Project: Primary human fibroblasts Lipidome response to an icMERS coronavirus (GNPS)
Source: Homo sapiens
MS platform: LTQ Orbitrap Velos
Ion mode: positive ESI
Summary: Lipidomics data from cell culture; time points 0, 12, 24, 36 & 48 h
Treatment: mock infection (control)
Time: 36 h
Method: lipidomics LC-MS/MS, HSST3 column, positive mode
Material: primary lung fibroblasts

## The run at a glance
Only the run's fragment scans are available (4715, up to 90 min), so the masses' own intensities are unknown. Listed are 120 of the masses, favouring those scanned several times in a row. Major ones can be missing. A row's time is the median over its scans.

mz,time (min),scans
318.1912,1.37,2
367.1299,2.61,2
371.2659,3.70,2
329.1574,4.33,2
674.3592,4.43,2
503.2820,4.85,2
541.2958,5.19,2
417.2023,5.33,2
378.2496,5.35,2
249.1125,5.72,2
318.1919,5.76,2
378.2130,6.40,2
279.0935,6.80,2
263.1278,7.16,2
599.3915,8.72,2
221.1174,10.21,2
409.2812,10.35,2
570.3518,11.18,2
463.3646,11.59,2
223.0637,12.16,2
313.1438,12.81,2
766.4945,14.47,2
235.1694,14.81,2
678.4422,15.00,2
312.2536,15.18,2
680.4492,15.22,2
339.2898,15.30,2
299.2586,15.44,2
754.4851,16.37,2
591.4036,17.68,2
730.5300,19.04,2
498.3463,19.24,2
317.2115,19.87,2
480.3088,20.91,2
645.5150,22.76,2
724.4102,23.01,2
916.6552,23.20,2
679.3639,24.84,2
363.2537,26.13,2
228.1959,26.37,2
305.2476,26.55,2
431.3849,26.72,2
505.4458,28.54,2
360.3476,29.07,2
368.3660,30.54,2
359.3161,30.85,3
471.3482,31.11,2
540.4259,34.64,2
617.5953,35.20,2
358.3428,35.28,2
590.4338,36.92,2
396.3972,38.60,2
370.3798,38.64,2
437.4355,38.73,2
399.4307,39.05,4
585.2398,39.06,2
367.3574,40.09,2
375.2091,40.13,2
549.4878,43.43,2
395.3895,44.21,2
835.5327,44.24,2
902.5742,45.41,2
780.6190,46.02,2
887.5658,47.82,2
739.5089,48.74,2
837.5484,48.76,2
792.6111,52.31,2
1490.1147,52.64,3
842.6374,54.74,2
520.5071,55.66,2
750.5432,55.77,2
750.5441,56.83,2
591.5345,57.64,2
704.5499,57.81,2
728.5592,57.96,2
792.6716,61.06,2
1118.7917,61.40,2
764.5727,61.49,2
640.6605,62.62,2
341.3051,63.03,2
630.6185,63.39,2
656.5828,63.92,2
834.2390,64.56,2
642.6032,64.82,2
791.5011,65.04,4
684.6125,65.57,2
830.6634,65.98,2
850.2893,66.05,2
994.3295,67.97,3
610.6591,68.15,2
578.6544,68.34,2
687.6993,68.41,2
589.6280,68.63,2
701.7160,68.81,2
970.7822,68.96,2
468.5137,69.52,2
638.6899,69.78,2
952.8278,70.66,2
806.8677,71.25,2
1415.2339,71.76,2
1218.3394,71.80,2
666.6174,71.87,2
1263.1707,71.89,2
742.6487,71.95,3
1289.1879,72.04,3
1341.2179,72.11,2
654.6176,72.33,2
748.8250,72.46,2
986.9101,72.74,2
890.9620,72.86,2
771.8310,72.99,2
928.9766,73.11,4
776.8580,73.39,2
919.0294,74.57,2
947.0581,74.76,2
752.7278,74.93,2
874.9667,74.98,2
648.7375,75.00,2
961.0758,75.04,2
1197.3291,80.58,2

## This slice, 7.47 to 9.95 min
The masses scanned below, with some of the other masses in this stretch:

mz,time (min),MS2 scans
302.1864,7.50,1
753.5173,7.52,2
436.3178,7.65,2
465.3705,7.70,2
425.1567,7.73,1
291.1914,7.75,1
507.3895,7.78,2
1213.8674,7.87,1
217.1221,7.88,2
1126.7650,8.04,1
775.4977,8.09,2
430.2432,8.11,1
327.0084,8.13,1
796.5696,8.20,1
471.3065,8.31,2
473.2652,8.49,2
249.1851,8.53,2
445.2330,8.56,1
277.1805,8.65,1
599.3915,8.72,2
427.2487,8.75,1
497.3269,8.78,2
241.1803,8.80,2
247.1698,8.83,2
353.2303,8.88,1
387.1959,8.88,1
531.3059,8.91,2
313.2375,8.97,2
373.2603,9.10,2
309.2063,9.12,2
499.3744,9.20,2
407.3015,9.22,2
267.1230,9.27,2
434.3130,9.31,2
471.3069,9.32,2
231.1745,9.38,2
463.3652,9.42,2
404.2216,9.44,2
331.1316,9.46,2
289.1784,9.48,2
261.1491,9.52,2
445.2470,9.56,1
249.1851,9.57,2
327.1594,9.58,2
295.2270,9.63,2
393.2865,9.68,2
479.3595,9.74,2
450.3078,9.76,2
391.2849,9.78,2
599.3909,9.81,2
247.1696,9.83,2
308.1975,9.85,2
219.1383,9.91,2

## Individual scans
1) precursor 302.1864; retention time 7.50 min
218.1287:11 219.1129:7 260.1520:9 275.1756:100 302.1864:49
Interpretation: Ion C17H24N3O2+, likely [M+H]+ of C17H23N3O2; structure open.
Fragment ions:
m/z 218.1287 C12H16N3O+ (loss of C5H8O)
m/z 219.1129 C12H15N2O2+ (loss of C5H9N)
m/z 275.1756 C16H23N2O2+ (loss of HCN)
m/z 302.1864 C17H24N3O2+ precursor

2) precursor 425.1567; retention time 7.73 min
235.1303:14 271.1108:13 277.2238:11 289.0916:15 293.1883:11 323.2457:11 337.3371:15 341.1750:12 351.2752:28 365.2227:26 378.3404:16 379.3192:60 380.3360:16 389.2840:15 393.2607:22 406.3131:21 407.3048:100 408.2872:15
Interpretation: Tentative composition C22H26NaO7+.

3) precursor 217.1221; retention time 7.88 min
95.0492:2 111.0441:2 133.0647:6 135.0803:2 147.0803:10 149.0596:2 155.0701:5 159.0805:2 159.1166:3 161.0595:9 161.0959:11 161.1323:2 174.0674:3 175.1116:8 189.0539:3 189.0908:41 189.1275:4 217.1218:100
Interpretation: Ion formula C14H17O2+; adduct and structure open.
Fragment ions:
m/z 95.0492 C6H7O+ (loss of C8H10O)
m/z 111.0441 C6H7O2+ (loss of C8H10)
m/z 133.0647 C9H9O+ (loss of C5H8O)
m/z 135.0803 C9H11O+ (loss of C5H6O)
m/z 147.0803 C10H11O+ (loss of C4H6O)
m/z 149.0596 C9H9O2+ (loss of C5H8)
m/z 159.0805 C11H11O+ (loss of C3H6O)
m/z 159.1166 C12H15+ (loss of C2H2O2)
m/z 161.0595 C10H9O2+ (loss of C4H8)
m/z 161.0959 C11H13O+ (loss of C3H4O)
m/z 161.1323 C12H17+ (loss of C2O2)
m/z 175.1116 C12H15O+ (loss of C2H2O)
m/z 189.0908 C12H13O2+ (loss of C2H4)
m/z 189.1275 C13H17O+ (loss of CO)
m/z 217.1218 C14H17O2+ precursor

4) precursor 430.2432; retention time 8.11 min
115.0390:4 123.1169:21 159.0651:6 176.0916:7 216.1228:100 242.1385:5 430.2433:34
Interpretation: Likely COC(=O)CCC(=O)OCCN1C(C)(C)CC(OC(=O)CCC(=O)OC)CC1(C)C (C21H35NO8, [M+H]+). Likely class: Carboxylic acids and derivatives.
Fragment ions:
m/z 115.0390 C5H7O3+
m/z 123.1169 C9H15+
m/z 159.0651 C7H11O4+
m/z 176.0916 C7H14NO4+
m/z 216.1228 C10H18NO4+
m/z 242.1385 C12H20NO4+ (loss of C9H16O4)
m/z 430.2433 C21H36NO8+ precursor
Structure candidates for C21H35NO8 [M+H]+, most likely first:
COC(=O)CCC(=O)OCCN1C(C)(C)CC(OC(=O)CCC(=O)OC)CC1(C)C (0.76)
other (0.24)

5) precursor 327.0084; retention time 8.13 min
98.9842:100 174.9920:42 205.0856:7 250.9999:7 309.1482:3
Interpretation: Tentative composition C9H19Cl3O4P+.
Structure candidates for C9H18Cl3O4P [M+H]+, most likely first:
Tris(2-chloropropyl) phosphate, CC(Cl)COP(=O)(OCC(C)Cl)OCC(C)Cl (0.19)
Tris(1-chloro-2-propyl)phosphate, CC(CCl)OP(=O)(OC(C)CCl)OC(C)CCl (0.17)
bis(1-chloropropan-2-yl) 2-chloropropyl phosphate, CC(Cl)COP(=O)(OC(C)CCl)OC(C)CCl (0.06)
1-chloropropan-2-yl bis(2-chloropropyl) phosphate, CC(Cl)COP(=O)(OCC(C)Cl)OC(C)CCl (0.04)
Tris(3-chloropropyl) phosphate, O=P(OCCCCl)(OCCCCl)OCCCCl (0.04)
other (0.50)

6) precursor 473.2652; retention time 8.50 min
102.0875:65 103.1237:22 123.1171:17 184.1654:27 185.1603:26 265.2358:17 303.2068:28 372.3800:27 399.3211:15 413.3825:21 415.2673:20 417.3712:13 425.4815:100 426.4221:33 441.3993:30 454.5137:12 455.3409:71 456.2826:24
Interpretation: Fragments with one fitting formula: 123.1171 C9H15+, 103.1237 C5H15N2+.

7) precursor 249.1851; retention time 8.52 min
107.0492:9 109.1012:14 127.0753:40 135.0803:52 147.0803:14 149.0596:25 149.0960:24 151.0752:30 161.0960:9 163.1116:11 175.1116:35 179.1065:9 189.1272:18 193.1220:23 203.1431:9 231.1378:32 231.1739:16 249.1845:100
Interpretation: Ion C16H25O2+, likely [M+H]+ of C16H24O2; structure open.
Fragment ions:
m/z 107.0492 C7H7O+ (loss of C9H18O)
m/z 109.1012 C8H13+ (loss of C8H12O2)
m/z 127.0753 C7H11O2+ (loss of C9H14)
m/z 135.0803 C9H11O+ (loss of C7H14O)
m/z 147.0803 C10H11O+ (loss of C6H14O)
m/z 149.0596 C9H9O2+ (loss of C7H16)
m/z 149.0960 C10H13O+ (loss of C6H12O)
m/z 151.0752 C9H11O2+ (loss of C7H14)
m/z 161.0960 C11H13O+ (loss of C5H12O)
m/z 163.1116 C11H15O+ (loss of C5H10O)
m/z 175.1116 C12H15O+ (loss of C4H10O)
m/z 179.1065 C11H15O2+ (loss of C5H10)
m/z 189.1272 C13H17O+ (loss of C3H8O)
m/z 193.1220 C12H17O2+ (loss of C4H8)
m/z 203.1431 C14H19O+ (loss of C2H6O)
m/z 231.1739 C16H23O+ (loss of H2O)
m/z 249.1845 C16H25O2+ precursor

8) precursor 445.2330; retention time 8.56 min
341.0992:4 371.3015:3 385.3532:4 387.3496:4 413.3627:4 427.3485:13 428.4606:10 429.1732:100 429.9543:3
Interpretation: Reads as siloxane background ion. A better scan would help confirm this.

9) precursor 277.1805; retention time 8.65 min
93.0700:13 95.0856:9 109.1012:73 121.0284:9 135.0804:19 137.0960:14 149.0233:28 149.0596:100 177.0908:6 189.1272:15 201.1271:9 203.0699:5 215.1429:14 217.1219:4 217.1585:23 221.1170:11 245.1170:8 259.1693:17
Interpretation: Ion C17H25O3+, likely [M+H]+ of C17H24O3; structure open.
Fragment ions:
m/z 93.0700 C7H9+ (loss of C10H16O3)
m/z 95.0856 C7H11+ (loss of C10H14O3)
m/z 109.1012 C8H13+ (loss of C9H12O3)
m/z 121.0284 C7H5O2+ (loss of C10H20O)
m/z 135.0804 C9H11O+ (loss of C8H14O2)
m/z 137.0960 C9H13O+ (loss of C8H12O2)
m/z 149.0233 C8H5O3+ (loss of C9H20)
m/z 149.0596 C9H9O2+ (loss of C8H16O)
m/z 177.0908 C11H13O2+ (loss of C6H12O)
m/z 189.1272 C13H17O+ (loss of C4H8O2)
m/z 201.1271 C14H17O+ (loss of C3H8O2)
m/z 215.1429 C15H19O+ (loss of C2H6O2)
m/z 217.1219 C14H17O2+ (loss of C3H8O)
m/z 217.1585 C15H21O+ (loss of C2H4O2)
m/z 221.1170 C13H17O3+ (loss of C4H8)
m/z 259.1693 C17H23O2+ (loss of H2O)

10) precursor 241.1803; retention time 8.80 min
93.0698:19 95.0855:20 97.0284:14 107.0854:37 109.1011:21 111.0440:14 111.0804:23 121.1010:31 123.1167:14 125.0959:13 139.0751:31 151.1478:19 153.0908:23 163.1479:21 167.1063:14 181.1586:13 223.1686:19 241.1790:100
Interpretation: Ion formula C14H25O3+; adduct and structure open.
Fragment ions:
m/z 93.0698 C7H9+ (loss of C7H16O3)
m/z 95.0855 C7H11+ (loss of C7H14O3)
m/z 97.0284 C5H5O2+ (loss of C9H20O)
m/z 107.0854 C8H11+ (loss of C6H14O3)
m/z 109.1011 C8H13+ (loss of C6H12O3)
m/z 111.0440 C6H7O2+ (loss of C8H18O)
m/z 111.0804 C7H11O+ (loss of C7H14O2)
m/z 121.1010 C9H13+ (loss of C5H12O3)
m/z 123.1167 C9H15+ (loss of C5H10O3)
m/z 125.0959 C8H13O+ (loss of C6H12O2)
m/z 139.0751 C8H11O2+ (loss of C6H14O)
m/z 151.1478 C11H19+ (loss of C3H6O3)
m/z 153.0908 C9H13O2+ (loss of C5H12O)
m/z 163.1479 C12H19+ (loss of C2H6O3)
m/z 167.1063 C10H15O2+ (loss of C4H10O)
m/z 181.1586 C12H21O+ (loss of C2H4O2)
m/z 223.1686 C14H23O2+ (loss of H2O)
m/z 241.1790 C14H25O3+ precursor

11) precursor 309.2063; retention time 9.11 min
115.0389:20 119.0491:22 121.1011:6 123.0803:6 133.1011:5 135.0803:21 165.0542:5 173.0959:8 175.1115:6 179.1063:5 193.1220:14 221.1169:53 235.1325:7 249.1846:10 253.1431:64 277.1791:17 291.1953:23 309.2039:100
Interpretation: Ion formula C18H29O4+; adduct and structure open.
Fragment ions:
m/z 115.0389 C5H7O3+ (loss of C13H22O)
m/z 119.0491 C8H7O+ (loss of C10H22O3)
m/z 121.1011 C9H13+ (loss of C9H16O4)
m/z 123.0803 C8H11O+ (loss of C10H18O3)
m/z 133.1011 C10H13+ (loss of C8H16O4)
m/z 135.0803 C9H11O+ (loss of C9H18O3)
m/z 165.0542 C9H9O3+ (loss of C9H20O)
m/z 175.1115 C12H15O+ (loss of C6H14O3)
m/z 179.1063 C11H15O2+ (loss of C7H14O2)
m/z 193.1220 C12H17O2+ (loss of C6H12O2)
m/z 221.1169 C13H17O3+ (loss of C5H12O)
m/z 235.1325 C14H19O3+ (loss of C4H10O)
m/z 249.1846 C16H25O2+ (loss of C2H4O2)
m/z 253.1431 C14H21O4+ (loss of C4H8)
m/z 277.1791 C17H25O3+ (loss of CH4O)
m/z 291.1953 C18H27O3+ (loss of H2O)
m/z 309.2039 C18H29O4+ precursor

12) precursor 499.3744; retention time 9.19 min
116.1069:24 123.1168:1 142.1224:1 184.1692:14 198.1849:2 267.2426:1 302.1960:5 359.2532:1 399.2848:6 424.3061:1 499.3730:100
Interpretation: Ion C27H51N2O6+, likely [M+H]+ of C27H50N2O6; structure open.
Fragment ions:
m/z 116.1069 C6H14NO+
m/z 123.1168 C9H15+
m/z 142.1224 C8H16NO+
m/z 184.1692 C11H22NO+
m/z 198.1849 C12H24NO+
m/z 267.2426 C16H31N2O+
m/z 302.1960 C15H28NO5+ (loss of C12H23NO)
m/z 359.2532 C18H35N2O5+ (loss of C9H16O)
m/z 399.2848 C21H39N2O5+ (loss of C6H12O)
m/z 499.3730 C27H51N2O6+ precursor

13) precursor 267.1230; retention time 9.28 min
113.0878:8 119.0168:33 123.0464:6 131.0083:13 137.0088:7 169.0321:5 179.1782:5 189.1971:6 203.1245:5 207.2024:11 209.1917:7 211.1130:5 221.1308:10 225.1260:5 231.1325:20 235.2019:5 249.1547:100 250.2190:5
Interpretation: Tentative composition C14H19O5+. A better scan would help confirm this. Much of the strong signal is not assigned to this ion.

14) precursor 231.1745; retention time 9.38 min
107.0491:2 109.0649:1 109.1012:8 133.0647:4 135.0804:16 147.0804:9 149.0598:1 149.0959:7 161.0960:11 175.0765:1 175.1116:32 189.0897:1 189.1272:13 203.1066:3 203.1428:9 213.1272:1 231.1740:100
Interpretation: Ion formula C16H23O+; adduct and structure open.
Fragment ions:
m/z 107.0491 C7H7O+ (loss of C9H16)
m/z 109.0649 C7H9O+ (loss of C9H14)
m/z 109.1012 C8H13+ (loss of C8H10O)
m/z 133.0647 C9H9O+ (loss of C7H14)
m/z 135.0804 C9H11O+ (loss of C7H12)
m/z 147.0804 C10H11O+ (loss of C6H12)
m/z 149.0959 C10H13O+ (loss of C6H10)
m/z 161.0960 C11H13O+ (loss of C5H10)
m/z 175.1116 C12H15O+ (loss of C4H8)
m/z 189.1272 C13H17O+ (loss of C3H6)
m/z 203.1428 C14H19O+ (loss of C2H4)
m/z 231.1740 C16H23O+ precursor

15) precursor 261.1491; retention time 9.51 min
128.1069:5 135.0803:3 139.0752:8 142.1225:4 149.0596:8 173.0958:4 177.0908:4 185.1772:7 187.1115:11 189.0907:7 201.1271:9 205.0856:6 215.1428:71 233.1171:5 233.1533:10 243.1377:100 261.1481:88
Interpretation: Ion C16H21O3+, likely [M+H]+ of C16H20O3; structure open.
Fragment ions:
m/z 139.0752 C8H11O2+ (loss of C8H10O)
m/z 149.0596 C9H9O2+ (loss of C7H12O)
m/z 173.0958 C12H13O+ (loss of C4H8O2)
m/z 177.0908 C11H13O2+ (loss of C5H8O)
m/z 187.1115 C13H15O+ (loss of C3H6O2)
m/z 189.0907 C12H13O2+ (loss of C4H8O)
m/z 201.1271 C14H17O+ (loss of C2H4O2)
m/z 205.0856 C12H13O3+ (loss of C4H8)
m/z 215.1428 C15H19O+ (loss of CH2O2)
m/z 233.1171 C14H17O3+ (loss of C2H4)
m/z 233.1533 C15H21O2+ (loss of CO)
m/z 243.1377 C16H19O2+ (loss of H2O)
m/z 261.1481 C16H21O3+ precursor

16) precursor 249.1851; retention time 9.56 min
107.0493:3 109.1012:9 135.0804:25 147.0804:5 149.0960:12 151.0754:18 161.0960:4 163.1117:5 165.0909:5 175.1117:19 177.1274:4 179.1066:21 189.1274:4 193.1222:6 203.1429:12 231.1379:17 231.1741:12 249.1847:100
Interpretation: Ion formula C16H25O2+; adduct and structure open.
Fragment ions:
m/z 107.0493 C7H7O+ (loss of C9H18O)
m/z 109.1012 C8H13+ (loss of C8H12O2)
m/z 135.0804 C9H11O+ (loss of C7H14O)
m/z 147.0804 C10H11O+ (loss of C6H14O)
m/z 149.0960 C10H13O+ (loss of C6H12O)
m/z 151.0754 C9H11O2+ (loss of C7H14)
m/z 161.0960 C11H13O+ (loss of C5H12O)
m/z 163.1117 C11H15O+ (loss of C5H10O)
m/z 165.0909 C10H13O2+ (loss of C6H12)
m/z 175.1117 C12H15O+ (loss of C4H10O)
m/z 177.1274 C12H17O+ (loss of C4H8O)
m/z 179.1066 C11H15O2+ (loss of C5H10)
m/z 189.1274 C13H17O+ (loss of C3H8O)
m/z 193.1222 C12H17O2+ (loss of C4H8)
m/z 203.1429 C14H19O+ (loss of C2H6O)
m/z 231.1741 C16H23O+ (loss of H2O)
m/z 249.1847 C16H25O2+ precursor

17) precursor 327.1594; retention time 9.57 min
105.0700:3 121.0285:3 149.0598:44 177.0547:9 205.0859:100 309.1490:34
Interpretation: Ion formula C20H23O4+; adduct and structure open.
Fragment ions:
m/z 149.0598 C9H9O2+ (loss of C11H14O2)
m/z 177.0547 C10H9O3+ (loss of C10H14O)
m/z 205.0859 C12H13O3+ (loss of C8H10O)
m/z 309.1490 C20H21O3+ (loss of H2O)

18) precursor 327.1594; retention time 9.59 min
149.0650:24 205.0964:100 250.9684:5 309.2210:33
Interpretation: Ion formula C20H23O4+; adduct and structure open. A better scan would help confirm this. Much of the strong signal is not assigned to this ion.

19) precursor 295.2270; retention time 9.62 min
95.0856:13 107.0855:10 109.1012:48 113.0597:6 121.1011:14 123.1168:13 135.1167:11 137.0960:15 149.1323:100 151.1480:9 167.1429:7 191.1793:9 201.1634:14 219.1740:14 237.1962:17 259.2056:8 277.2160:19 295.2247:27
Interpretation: Ion formula C18H31O3+; adduct and structure open.
Fragment ions:
m/z 95.0856 C7H11+
m/z 107.0855 C8H11+ (loss of C10H20O3)
m/z 109.1012 C8H13+ (loss of C10H18O3)
m/z 113.0597 C6H9O2+ (loss of C12H22O)
m/z 121.1011 C9H13+ (loss of C9H18O3)
m/z 123.1168 C9H15+ (loss of C9H16O3)
m/z 135.1167 C10H15+ (loss of C8H16O3)
m/z 137.0960 C9H13O+ (loss of C9H18O2)
m/z 149.1323 C11H17+ (loss of C7H14O3)
m/z 151.1480 C11H19+ (loss of C7H12O3)
m/z 167.1429 C11H19O+ (loss of C7H12O2)
m/z 191.1793 C14H23+ (loss of C4H8O3)
m/z 201.1634 C15H21+
m/z 219.1740 C15H23O+ (loss of C3H8O2)
m/z 259.2056 C18H27O+ (loss of 2 H2O)
m/z 277.2160 C18H29O2+ (loss of H2O)
m/z 295.2247 C18H31O3+ precursor

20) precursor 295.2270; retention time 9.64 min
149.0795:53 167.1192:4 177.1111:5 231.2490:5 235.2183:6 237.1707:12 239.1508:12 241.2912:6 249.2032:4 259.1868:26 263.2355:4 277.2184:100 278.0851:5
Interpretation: Ion formula C18H31O3+; adduct and structure open. A better scan would help confirm this. Much of the strong signal is not assigned to this ion.

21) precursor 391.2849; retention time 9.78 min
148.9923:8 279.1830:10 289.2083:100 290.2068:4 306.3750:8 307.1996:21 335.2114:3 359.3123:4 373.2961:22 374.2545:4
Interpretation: Tentative composition C24H39O4+. A better scan would help confirm this. Much of the strong signal is not assigned to this ion.

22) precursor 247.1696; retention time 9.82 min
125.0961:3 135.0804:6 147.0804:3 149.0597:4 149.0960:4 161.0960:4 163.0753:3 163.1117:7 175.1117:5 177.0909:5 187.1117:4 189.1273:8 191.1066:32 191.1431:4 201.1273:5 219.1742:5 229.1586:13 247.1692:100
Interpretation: Ion formula C16H23O2+; adduct and structure open.
Fragment ions:
m/z 125.0961 C8H13O+ (loss of C8H10O)
m/z 135.0804 C9H11O+ (loss of C7H12O)
m/z 147.0804 C10H11O+ (loss of C6H12O)
m/z 149.0597 C9H9O2+ (loss of C7H14)
m/z 149.0960 C10H13O+ (loss of C6H10O)
m/z 161.0960 C11H13O+ (loss of C5H10O)
m/z 163.0753 C10H11O2+ (loss of C6H12)
m/z 163.1117 C11H15O+ (loss of C5H8O)
m/z 175.1117 C12H15O+ (loss of C4H8O)
m/z 177.0909 C11H13O2+ (loss of C5H10)
m/z 187.1117 C13H15O+ (loss of C3H8O)
m/z 189.1273 C13H17O+ (loss of C3H6O)
m/z 191.1066 C12H15O2+ (loss of C4H8)
m/z 191.1431 C13H19O+ (loss of C3H4O)
m/z 201.1273 C14H17O+ (loss of C2H6O)
m/z 219.1742 C15H23O+ (loss of CO)
m/z 229.1586 C16H21O+ (loss of H2O)
m/z 247.1692 C16H23O2+ precursor

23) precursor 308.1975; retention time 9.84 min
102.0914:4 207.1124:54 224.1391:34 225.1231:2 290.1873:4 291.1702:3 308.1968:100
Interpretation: Ion formula C16H26N3O3+; adduct and structure open.
Fragment ions:
m/z 102.0914 C5H12NO+
m/z 207.1124 C11H15N2O2+ (loss of C5H11NO)
m/z 224.1391 C11H18N3O2+ (loss of C5H8O)
m/z 290.1873 C16H24N3O2+ (loss of H2O)
m/z 291.1702 C16H23N2O3+ (loss of NH3)
m/z 308.1968 C16H26N3O3+ precursor

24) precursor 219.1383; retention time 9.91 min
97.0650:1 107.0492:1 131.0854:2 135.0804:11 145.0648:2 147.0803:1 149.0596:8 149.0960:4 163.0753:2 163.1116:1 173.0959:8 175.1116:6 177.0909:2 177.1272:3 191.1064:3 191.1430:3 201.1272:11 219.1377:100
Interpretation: Ion formula C14H19O2+; adduct and structure open.
Fragment ions:
m/z 97.0650 C6H9O+ (loss of C8H10O)
m/z 107.0492 C7H7O+ (loss of C7H12O)
m/z 131.0854 C10H11+ (loss of C4H8O2)
m/z 135.0804 C9H11O+ (loss of C5H8O)
m/z 145.0648 C10H9O+ (loss of C4H10O)
m/z 147.0803 C10H11O+ (loss of C4H8O)
m/z 149.0596 C9H9O2+ (loss of C5H10)
m/z 149.0960 C10H13O+ (loss of C4H6O)
m/z 163.0753 C10H11O2+ (loss of C4H8)
m/z 163.1116 C11H15O+ (loss of C3H4O)
m/z 173.0959 C12H13O+ (loss of C2H6O)
m/z 175.1116 C12H15O+ (loss of C2H4O)
m/z 177.0909 C11H13O2+ (loss of C3H6)
m/z 177.1272 C12H17O+ (loss of C2H2O)
m/z 191.1064 C12H15O2+ (loss of C2H4)
m/z 191.1430 C13H19O+ (loss of CO)
m/z 201.1272 C14H17O+ (loss of H2O)
m/z 219.1377 C14H19O2+ precursor

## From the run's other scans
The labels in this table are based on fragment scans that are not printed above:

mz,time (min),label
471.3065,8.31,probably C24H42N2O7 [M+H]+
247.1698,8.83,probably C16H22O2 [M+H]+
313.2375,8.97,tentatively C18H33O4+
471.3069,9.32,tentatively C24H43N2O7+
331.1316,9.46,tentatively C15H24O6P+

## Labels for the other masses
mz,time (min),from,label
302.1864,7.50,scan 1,probably C17H23N3O2 [M+H]+
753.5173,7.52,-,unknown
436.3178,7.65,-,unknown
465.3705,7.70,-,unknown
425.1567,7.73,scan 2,tentatively C22H26NaO7+
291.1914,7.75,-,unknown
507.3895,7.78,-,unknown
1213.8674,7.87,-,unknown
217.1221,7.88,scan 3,C14H17O2+
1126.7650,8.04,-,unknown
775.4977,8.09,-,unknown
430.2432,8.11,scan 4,"likely COC(=O)CCC(=O)OCCN1C(C)(C)CC(OC(=O)CCC(=O)OC)CC1(C)C, C21H35NO8 [M+H]+, usually a lab contaminant"
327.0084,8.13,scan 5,tentatively C9H19Cl3O4P+
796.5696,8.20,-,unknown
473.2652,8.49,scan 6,unknown
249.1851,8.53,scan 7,probably C16H24O2 [M+H]+
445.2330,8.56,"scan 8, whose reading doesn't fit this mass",unknown
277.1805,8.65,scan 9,probably C17H24O3 [M+H]+
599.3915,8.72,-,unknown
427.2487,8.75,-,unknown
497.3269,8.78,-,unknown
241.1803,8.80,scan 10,C14H25O3+
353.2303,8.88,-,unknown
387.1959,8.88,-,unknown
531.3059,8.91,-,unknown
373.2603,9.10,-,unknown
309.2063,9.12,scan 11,C18H29O4+
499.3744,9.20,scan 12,probably C27H50N2O6 [M+H]+
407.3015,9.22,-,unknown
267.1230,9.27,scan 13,tentatively C14H19O5+ (the spectrum may be mixed)
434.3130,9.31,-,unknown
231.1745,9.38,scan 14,C16H23O+
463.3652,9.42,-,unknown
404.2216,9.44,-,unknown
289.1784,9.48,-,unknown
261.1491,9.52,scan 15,probably C16H20O3 [M+H]+
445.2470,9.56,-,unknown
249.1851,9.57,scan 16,C16H25O2+
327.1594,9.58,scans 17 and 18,C20H23O4+
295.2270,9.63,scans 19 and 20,C18H31O3+
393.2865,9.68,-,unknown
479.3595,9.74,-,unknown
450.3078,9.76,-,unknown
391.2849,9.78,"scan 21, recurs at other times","tentatively C24H39O4+ (the spectrum may be mixed) (perhaps background, or a peak's tail)"
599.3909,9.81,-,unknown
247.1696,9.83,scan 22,C16H23O2+
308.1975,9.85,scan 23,C16H26N3O3+
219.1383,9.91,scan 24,C14H19O2+